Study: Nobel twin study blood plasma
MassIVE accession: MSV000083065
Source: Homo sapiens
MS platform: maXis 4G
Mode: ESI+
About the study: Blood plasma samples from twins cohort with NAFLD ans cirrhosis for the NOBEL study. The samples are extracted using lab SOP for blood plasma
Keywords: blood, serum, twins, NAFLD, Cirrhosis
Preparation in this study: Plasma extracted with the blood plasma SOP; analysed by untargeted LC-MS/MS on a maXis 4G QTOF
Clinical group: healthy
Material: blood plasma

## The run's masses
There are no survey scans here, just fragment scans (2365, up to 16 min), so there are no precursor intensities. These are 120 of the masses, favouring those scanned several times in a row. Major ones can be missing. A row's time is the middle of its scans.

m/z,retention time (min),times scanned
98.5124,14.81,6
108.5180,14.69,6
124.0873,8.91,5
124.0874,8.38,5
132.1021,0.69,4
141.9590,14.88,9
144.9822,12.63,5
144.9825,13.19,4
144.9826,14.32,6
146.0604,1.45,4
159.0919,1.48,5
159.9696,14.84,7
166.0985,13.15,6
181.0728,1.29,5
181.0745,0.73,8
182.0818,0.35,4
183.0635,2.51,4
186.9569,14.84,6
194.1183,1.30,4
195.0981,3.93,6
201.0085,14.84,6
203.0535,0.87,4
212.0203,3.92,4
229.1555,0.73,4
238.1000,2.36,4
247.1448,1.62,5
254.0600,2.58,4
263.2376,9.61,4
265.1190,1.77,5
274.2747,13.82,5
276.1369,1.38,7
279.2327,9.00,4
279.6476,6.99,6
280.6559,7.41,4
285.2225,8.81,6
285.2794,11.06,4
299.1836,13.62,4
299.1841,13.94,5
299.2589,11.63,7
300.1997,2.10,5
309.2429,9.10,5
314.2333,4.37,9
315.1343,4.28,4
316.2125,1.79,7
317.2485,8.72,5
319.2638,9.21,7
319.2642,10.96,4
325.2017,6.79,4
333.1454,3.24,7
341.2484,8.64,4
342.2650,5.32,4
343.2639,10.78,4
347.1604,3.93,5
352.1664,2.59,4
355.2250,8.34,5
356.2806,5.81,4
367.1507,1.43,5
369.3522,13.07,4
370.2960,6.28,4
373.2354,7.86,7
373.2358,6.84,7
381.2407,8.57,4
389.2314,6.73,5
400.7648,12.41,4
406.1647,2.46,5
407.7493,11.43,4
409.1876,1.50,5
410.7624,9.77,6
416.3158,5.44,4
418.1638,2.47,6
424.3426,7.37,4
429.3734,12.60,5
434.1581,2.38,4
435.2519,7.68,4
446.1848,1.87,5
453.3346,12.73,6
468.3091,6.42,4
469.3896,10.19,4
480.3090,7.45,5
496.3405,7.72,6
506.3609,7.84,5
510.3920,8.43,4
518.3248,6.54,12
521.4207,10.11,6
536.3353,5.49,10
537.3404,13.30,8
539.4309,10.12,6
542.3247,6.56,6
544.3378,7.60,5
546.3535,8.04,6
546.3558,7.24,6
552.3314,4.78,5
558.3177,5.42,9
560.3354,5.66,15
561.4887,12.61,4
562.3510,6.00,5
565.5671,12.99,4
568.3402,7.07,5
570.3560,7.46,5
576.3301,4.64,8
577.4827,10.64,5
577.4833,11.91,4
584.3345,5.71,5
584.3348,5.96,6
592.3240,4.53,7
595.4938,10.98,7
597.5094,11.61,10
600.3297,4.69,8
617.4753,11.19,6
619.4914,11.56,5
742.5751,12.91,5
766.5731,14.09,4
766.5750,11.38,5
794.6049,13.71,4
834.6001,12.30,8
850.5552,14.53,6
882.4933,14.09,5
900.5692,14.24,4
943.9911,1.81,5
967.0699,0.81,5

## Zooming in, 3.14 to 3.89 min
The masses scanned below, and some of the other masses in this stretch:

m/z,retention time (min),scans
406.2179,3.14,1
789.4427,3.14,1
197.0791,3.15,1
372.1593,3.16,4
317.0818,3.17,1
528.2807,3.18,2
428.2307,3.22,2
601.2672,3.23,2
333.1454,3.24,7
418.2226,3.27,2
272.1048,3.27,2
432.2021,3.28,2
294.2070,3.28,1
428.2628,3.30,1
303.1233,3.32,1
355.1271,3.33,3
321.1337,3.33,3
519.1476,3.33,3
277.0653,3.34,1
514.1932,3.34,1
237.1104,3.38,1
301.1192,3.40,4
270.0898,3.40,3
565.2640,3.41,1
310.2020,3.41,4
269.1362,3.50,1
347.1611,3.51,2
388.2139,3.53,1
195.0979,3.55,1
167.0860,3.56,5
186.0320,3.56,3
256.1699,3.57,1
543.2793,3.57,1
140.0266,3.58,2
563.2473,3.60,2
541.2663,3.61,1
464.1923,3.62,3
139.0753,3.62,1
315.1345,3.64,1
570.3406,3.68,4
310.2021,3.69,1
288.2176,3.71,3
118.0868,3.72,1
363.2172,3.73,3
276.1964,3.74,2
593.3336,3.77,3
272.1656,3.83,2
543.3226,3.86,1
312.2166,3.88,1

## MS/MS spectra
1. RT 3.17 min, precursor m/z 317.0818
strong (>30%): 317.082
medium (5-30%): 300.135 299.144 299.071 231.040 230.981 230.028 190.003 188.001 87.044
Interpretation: Precursor loses H2O to 299.071. Fragments with one fitting formula: 87.044 C4H7O2+. Formula: undetermined. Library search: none.

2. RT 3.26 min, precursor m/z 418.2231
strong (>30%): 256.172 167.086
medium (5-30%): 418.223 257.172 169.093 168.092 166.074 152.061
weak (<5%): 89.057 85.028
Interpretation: Tentative composition C23H32NO6+. This scan alone may not settle the call.
Peak assignments: 85.028 C4H5O2+; 167.086 C13H11+; 418.223 C23H32NO6+ precursor

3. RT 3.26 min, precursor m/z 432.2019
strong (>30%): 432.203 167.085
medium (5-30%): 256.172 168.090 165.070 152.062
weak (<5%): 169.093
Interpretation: Tentative composition C23H30NO7+. This scan alone may not settle the call.
Peak assignments: 165.070 C13H9+; 167.085 C13H11+; 432.203 C23H30NO7+ precursor

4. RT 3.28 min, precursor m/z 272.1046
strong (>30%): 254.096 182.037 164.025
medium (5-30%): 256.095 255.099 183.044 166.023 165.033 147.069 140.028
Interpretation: Tentative composition C13H19ClNO3+. This scan alone may not settle the call.

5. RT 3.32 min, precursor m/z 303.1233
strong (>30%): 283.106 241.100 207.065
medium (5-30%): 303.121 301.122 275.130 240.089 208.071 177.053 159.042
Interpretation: Tentative composition C17H19O5+.

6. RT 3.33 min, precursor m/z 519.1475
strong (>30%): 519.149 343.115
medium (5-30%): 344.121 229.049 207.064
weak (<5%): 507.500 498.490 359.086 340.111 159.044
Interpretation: [M+Na]+ of C23H28O12; probably mycophenolic acid acyl glucuronide, COc1c(C)c2c(c(O)c1CC=C(C)CCC(=O)OC1OC(C(=O)O)C(O)C(O)C1O)C(=O)OC2 or a near isomer. Likely class: Organooxygen compounds.
Peak assignments: 343.115 C17H20NaO6+; 519.149 C23H28NaO12+ precursor

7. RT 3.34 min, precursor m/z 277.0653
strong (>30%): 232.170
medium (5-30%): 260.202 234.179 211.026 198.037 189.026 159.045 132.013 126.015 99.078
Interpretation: Formula: undetermined. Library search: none.

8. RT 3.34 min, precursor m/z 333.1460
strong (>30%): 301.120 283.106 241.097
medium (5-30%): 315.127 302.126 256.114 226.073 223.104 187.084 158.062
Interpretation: Composition C17H21N2O5+; not identified further. This scan alone may not settle the call.

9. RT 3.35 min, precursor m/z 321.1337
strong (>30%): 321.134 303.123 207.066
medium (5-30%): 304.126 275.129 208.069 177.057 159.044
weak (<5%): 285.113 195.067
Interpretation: [M+H]+ of C17H20O6, probably mycophenolic acid, COc1c(C)c2c(c(O)c1CC=C(C)CCC(=O)O)C(=O)OC2. Likely class: Isocoumarans.
Possible structures for C17H20O6 [M+H]+ (probability): mycophenolic acid, COc1c(C)c2c(c(O)c1CC=C(C)CCC(=O)O)C(=O)OC2, p=76%; COc1c(C)c2c(c(O)c1CC=C(C)CCC(=O)O)CC(=O)O2, p=4%; not listed, p=20%
Peak assignments: 159.044 C10H7O2+; 207.066 C11H11O4+ (*Cc1c(O)c2c(c(C)c1OC)COC2=O); 275.129 C16H19O4+ loss of CH2O2; 285.113 C17H17O4+ loss of 2 H2O; 303.123 C17H19O5+ loss of H2O; 321.134 C17H21O6+ precursor

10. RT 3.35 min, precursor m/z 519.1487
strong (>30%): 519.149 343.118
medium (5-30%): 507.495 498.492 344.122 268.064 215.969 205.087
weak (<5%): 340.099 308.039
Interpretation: Ion C23H28NaO12+, likely [M+Na]+ of C23H28O12; structure open.
Possible structures for C23H28O12 [M+Na]+ (probability): mycophenolic acid acyl glucuronide, COc1c(C)c2c(c(O)c1CC=C(C)CCC(=O)OC1OC(C(=O)O)C(O)C(O)C1O)C(=O)OC2, p=25%; mycophenolic acid glucuronide, COc1c(C)c2c(c(OC3OC(C(=O)O)C(O)C(O)C3O)c1CC=C(C)CCC(=O)O)C(=O)OC2, p=9%; not listed, p=66%
Peak assignments: 205.087 C12H13O3+; 343.118 C19H19O6+; 519.149 C23H28NaO12+ precursor

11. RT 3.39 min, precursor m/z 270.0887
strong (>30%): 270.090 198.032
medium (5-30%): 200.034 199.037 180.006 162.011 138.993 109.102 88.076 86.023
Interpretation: Fragments with one fitting formula: 109.102 C8H13+, 88.076 C4H10NO+, 86.023 C3H4NO2+. Tentative formulas, best first: C12H17NO4P+, score 0.26. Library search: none.

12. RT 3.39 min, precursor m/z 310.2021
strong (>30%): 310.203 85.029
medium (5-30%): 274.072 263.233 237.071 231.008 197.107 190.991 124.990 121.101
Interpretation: Tentative composition C17H28NO4+.

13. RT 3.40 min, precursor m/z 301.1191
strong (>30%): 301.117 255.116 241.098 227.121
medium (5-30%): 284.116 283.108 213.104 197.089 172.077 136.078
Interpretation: Composition C16H17N2O4+; not identified further.

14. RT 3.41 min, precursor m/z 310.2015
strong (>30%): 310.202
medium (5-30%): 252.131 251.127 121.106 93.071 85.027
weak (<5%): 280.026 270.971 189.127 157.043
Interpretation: Tentative composition C17H28NO4+.

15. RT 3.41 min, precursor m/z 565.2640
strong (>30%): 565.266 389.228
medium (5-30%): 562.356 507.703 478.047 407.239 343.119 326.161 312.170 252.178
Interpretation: Tentative composition C27H42NaO11+. This scan alone may not settle the call.

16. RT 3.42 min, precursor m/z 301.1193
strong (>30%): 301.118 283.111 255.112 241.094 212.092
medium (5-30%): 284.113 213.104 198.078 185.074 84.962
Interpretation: Tentative composition C16H17N2O4+.

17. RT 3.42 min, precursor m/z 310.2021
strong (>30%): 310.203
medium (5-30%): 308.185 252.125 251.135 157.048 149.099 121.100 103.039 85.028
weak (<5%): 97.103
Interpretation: Composition C17H28NO4+; not identified further.

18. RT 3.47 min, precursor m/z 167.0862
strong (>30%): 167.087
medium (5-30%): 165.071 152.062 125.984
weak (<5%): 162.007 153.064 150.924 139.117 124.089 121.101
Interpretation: Composition C13H11+; not identified further.

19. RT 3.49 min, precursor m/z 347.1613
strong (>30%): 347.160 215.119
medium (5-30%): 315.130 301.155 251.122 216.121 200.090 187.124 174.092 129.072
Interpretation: Tentative composition C18H23N2O5+.
Peak assignments: 174.092 C11H12NO+; 187.124 C12H15N2+; 215.119 C13H15N2O+; 301.155 C17H21N2O3+ loss of CH2O2; 347.160 C18H23N2O5+ precursor

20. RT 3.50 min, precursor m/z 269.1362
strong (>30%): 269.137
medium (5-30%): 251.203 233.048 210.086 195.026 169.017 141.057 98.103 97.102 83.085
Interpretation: Composition C12H22NaO5+; not identified further. This ion alone may not settle the call.

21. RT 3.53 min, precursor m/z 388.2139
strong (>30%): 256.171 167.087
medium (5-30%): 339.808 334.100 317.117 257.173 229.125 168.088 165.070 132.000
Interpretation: Precursor loses C5H8O4 to 256.171. Formula: undetermined. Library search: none.

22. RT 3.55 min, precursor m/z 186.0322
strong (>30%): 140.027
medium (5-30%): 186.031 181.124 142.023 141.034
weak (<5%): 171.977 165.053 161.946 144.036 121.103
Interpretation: [M+H]+ of C8H8ClNO2; a weak lead is 2-(4-chloroanilino)acetic acid, O=C(O)CNc1ccc(Cl)cc1 or something close to it. Likely class: Carboxylic acids and derivatives.
Possible structures for C8H8ClNO2 [M+H]+ (probability): 2-(4-chloroanilino)acetic acid, O=C(O)CNc1ccc(Cl)cc1, p=39%; not listed, p=61%
Peak assignments: 140.027 C7H7ClN+ loss of CH2O2; 186.031 C8H9ClNO2+ precursor

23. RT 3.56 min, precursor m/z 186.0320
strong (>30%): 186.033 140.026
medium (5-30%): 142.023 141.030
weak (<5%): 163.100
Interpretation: [M+H]+ of C8H8ClNO2; a weak lead is 2-(4-chloroanilino)acetic acid, O=C(O)CNc1ccc(Cl)cc1 or something close to it. Likely class: Carboxylic acids and derivatives.
Possible structures for C8H8ClNO2 [M+H]+ (probability): 2-(4-chloroanilino)acetic acid, O=C(O)CNc1ccc(Cl)cc1, p=40%; not listed, p=60%
Peak assignments: 140.026 C7H7ClN+ loss of CH2O2; 186.033 C8H9ClNO2+ precursor

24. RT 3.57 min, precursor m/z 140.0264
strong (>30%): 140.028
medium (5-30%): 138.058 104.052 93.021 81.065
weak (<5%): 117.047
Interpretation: Composition C7H7ClN+; not identified further. May be an in-source fragment.

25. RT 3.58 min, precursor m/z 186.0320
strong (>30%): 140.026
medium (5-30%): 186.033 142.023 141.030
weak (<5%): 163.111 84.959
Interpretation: Tentative composition C8H9ClNO2+. This spectrum alone may not be enough to confirm it.
Possible structures for C8H8ClNO2 [M+H]+ (probability): 2-(4-chloroanilino)acetic acid, O=C(O)CNc1ccc(Cl)cc1, p=48%; not listed, p=52%
Peak assignments: 140.026 C7H7ClN+ loss of CH2O2; 186.033 C8H9ClNO2+ precursor

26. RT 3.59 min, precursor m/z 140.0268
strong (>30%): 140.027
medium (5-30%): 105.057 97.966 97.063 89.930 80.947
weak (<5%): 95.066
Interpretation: Composition C7H7ClN+; not identified further. May be an in-source fragment.

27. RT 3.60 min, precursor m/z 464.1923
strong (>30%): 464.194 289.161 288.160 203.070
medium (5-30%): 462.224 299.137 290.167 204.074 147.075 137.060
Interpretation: Tentative composition C23H30NO9+. This scan alone may not settle the call.
Peak assignments: 137.060 C8H9O2+; 203.070 C12H11O3+; 288.160 C17H22NO3+; 464.194 C23H30NO9+ precursor

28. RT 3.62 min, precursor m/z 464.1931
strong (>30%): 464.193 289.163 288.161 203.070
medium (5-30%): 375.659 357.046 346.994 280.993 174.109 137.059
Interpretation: Tentative composition C23H30NO9+.
Peak assignments: 137.059 C8H9O2+; 203.070 C12H11O3+; 288.161 C17H22NO3+; 464.193 C23H30NO9+ precursor

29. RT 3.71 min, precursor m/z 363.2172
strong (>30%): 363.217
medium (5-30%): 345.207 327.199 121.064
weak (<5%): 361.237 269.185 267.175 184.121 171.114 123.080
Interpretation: Ion C21H31O5+, likely [M+H]+ of C21H30O5; structure open.

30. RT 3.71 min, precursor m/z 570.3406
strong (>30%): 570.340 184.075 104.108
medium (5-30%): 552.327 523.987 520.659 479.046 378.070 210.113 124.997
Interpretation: Fragments with one fitting formula: 104.108 C5H14NO+. Formula: undetermined. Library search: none.

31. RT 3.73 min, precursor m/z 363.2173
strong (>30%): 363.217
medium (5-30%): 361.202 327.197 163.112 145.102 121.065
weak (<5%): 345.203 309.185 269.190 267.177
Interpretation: [M+H]+ of C21H30O5; a weak lead is Hydrocortisone, CC12CCC(=O)C=C1CCC1C2C(O)CC2(C)C1CCC2(O)C(=O)CO or something close to it.

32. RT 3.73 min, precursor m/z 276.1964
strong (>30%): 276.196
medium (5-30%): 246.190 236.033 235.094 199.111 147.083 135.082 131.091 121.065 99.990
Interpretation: Tentative composition C17H26NO2+.

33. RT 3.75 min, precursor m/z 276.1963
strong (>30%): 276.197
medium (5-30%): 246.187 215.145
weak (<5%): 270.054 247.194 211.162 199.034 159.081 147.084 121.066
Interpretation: Tentative composition C17H26NO2+.

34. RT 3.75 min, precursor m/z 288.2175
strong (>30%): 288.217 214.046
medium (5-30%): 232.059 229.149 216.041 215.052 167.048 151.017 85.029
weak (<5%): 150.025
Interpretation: Tentative composition C15H30NO4+.

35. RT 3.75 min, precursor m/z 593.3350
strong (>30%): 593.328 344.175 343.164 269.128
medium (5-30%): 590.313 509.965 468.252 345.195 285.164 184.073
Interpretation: Ion C33H45N4O6+, likely [M+H]+ of C33H44N4O6; structure open. Likely class: Tetrapyrroles and derivatives. This scan alone may not settle the call.
Possible structures for C33H44N4O6 [M+H]+ (probability): CCC1=C(C)C(=O)NC1CC1=NC(=Cc2[nH]c(CC3NC(=O)C(CC)C3C)c(C)c2CCC(=O)O)C(CCC(=O)O)=C1C (in silico), p=10%; CCC=C(C)C(Cc1[nH]c(C=C2N=C(CC3NC(=O)C(C)=C3CC)C(C)=C2CCC(=O)O)c(CCC(=O)O)c1C)NC=O, p=3%; not listed, p=87%
Peak assignments: 269.128 C16H17N2O2+; 285.164 C22H21+; 343.164 C14H23N4O6+; 344.175 C22H22N3O+; 345.195 C23H25N2O+; 593.328 C33H45N4O6+ precursor

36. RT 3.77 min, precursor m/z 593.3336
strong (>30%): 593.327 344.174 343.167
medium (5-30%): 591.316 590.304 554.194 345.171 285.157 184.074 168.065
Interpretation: Ion C33H45N4O6+, likely [M+H]+ of C33H44N4O6; structure open. Likely class: Tetrapyrroles and derivatives. This scan alone may not settle the call.
Possible structures for C33H44N4O6 [M+H]+ (probability): CCC1=C(C)C(=O)NC1CC1=NC(=Cc2[nH]c(CC3NC(=O)C(CC)C3C)c(C)c2CCC(=O)O)C(CCC(=O)O)=C1C (in silico), p=10%; CCC=C(C)C(Cc1[nH]c(C=C2N=C(CC3NC(=O)C(C)=C3CC)C(C)=C2CCC(=O)O)c(CCC(=O)O)c1C)NC=O, p=3%; not listed, p=87%
Peak assignments: 168.065 C8H10NO3+; 343.167 C19H23N2O4+; 344.174 C19H24N2O4+•

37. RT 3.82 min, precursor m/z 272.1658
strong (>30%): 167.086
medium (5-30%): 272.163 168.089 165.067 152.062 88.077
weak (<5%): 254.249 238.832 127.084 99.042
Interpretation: Tentative composition C17H22NO2+. This scan alone may not settle the call.
Peak assignments: 152.062 C12H8+•; 167.086 C13H11+; 272.163 C17H22NO2+ precursor

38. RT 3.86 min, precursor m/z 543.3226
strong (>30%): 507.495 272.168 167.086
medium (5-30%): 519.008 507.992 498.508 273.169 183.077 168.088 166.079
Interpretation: Tentative composition C34H43N2O4+. This ion alone may not settle the call. Much of the strong signal is not assigned to this ion.

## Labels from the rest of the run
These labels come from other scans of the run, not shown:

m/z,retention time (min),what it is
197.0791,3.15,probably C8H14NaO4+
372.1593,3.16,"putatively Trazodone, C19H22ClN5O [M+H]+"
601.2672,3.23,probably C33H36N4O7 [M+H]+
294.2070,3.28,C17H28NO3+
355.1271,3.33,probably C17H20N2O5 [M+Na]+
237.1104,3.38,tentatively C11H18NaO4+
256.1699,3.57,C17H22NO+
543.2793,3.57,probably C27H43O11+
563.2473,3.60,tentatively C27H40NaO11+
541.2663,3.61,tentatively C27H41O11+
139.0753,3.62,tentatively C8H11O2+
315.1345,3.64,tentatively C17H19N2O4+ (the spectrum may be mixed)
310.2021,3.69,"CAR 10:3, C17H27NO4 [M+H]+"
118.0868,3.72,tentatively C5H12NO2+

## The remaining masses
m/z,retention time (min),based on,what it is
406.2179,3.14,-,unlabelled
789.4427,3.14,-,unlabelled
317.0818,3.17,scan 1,unlabelled
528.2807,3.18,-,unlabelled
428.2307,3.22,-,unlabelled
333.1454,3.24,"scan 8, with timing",probably [M+H]+ of the molecule that gives 355.1271 (C17H20N2O5)
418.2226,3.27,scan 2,tentatively C23H32NO6+
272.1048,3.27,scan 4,tentatively C13H19ClNO3+
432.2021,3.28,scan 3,tentatively C23H30NO7+
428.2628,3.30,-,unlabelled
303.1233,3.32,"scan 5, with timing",probably [M+H-H2O]+ of the molecule that gives 321.1337 (likely mycophenolic acid)
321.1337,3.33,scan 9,"likely mycophenolic acid, C17H20O6 [M+H]+"
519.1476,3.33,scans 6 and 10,"likely mycophenolic acid acyl glucuronide or an isomer, C23H28O12 [M+Na]+"
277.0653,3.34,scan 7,unlabelled
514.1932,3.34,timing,probably [M+NH4]+ of the molecule that gives 519.1476 (likely mycophenolic acid acyl glucuronide or an isomer)
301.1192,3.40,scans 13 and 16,probably C16H17N2O4+
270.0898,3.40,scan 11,unlabelled
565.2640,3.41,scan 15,tentatively C27H42NaO11+
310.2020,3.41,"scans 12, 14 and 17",tentatively C17H28NO4+
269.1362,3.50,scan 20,probably C12H22NaO5+
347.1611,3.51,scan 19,tentatively C18H23N2O5+
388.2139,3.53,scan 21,unlabelled
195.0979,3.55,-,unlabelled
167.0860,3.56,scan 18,probably C13H11+
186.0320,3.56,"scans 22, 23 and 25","tentatively 2-(4-chloroanilino)acetic acid or an isomer, C8H8ClNO2 [M+H]+, often an added standard"
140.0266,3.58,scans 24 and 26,probably C7H7ClN+
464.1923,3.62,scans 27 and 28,tentatively C23H30NO9+
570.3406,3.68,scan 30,unlabelled
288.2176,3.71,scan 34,tentatively C15H30NO4+
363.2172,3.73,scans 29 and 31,"tentatively Hydrocortisone or an isomer, C21H30O5 [M+H]+"
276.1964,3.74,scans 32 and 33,tentatively C17H26NO2+
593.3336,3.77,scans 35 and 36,probably C33H44N4O6 [M+H]+
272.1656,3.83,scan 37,tentatively C17H22NO2+
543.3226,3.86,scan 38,tentatively C34H43N2O4+ (the spectrum may be mixed)
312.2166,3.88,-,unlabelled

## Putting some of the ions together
- At 3.33 min, 2 masses probably come from one molecule, C17H20N2O5: 355.1271 [M+Na]+ and 333.1454 [M+H]+.
- At 3.33 min, 2 masses probably come from one molecule, likely mycophenolic acid (C17H20O6): 321.1337 [M+H]+ and 303.1233 [M+H-H2O]+.
- At 3.33 min, 2 masses probably come from one molecule, likely mycophenolic acid acyl glucuronide or an isomer (C23H28O12): 519.1476 [M+Na]+ and 514.1932 [M+NH4]+.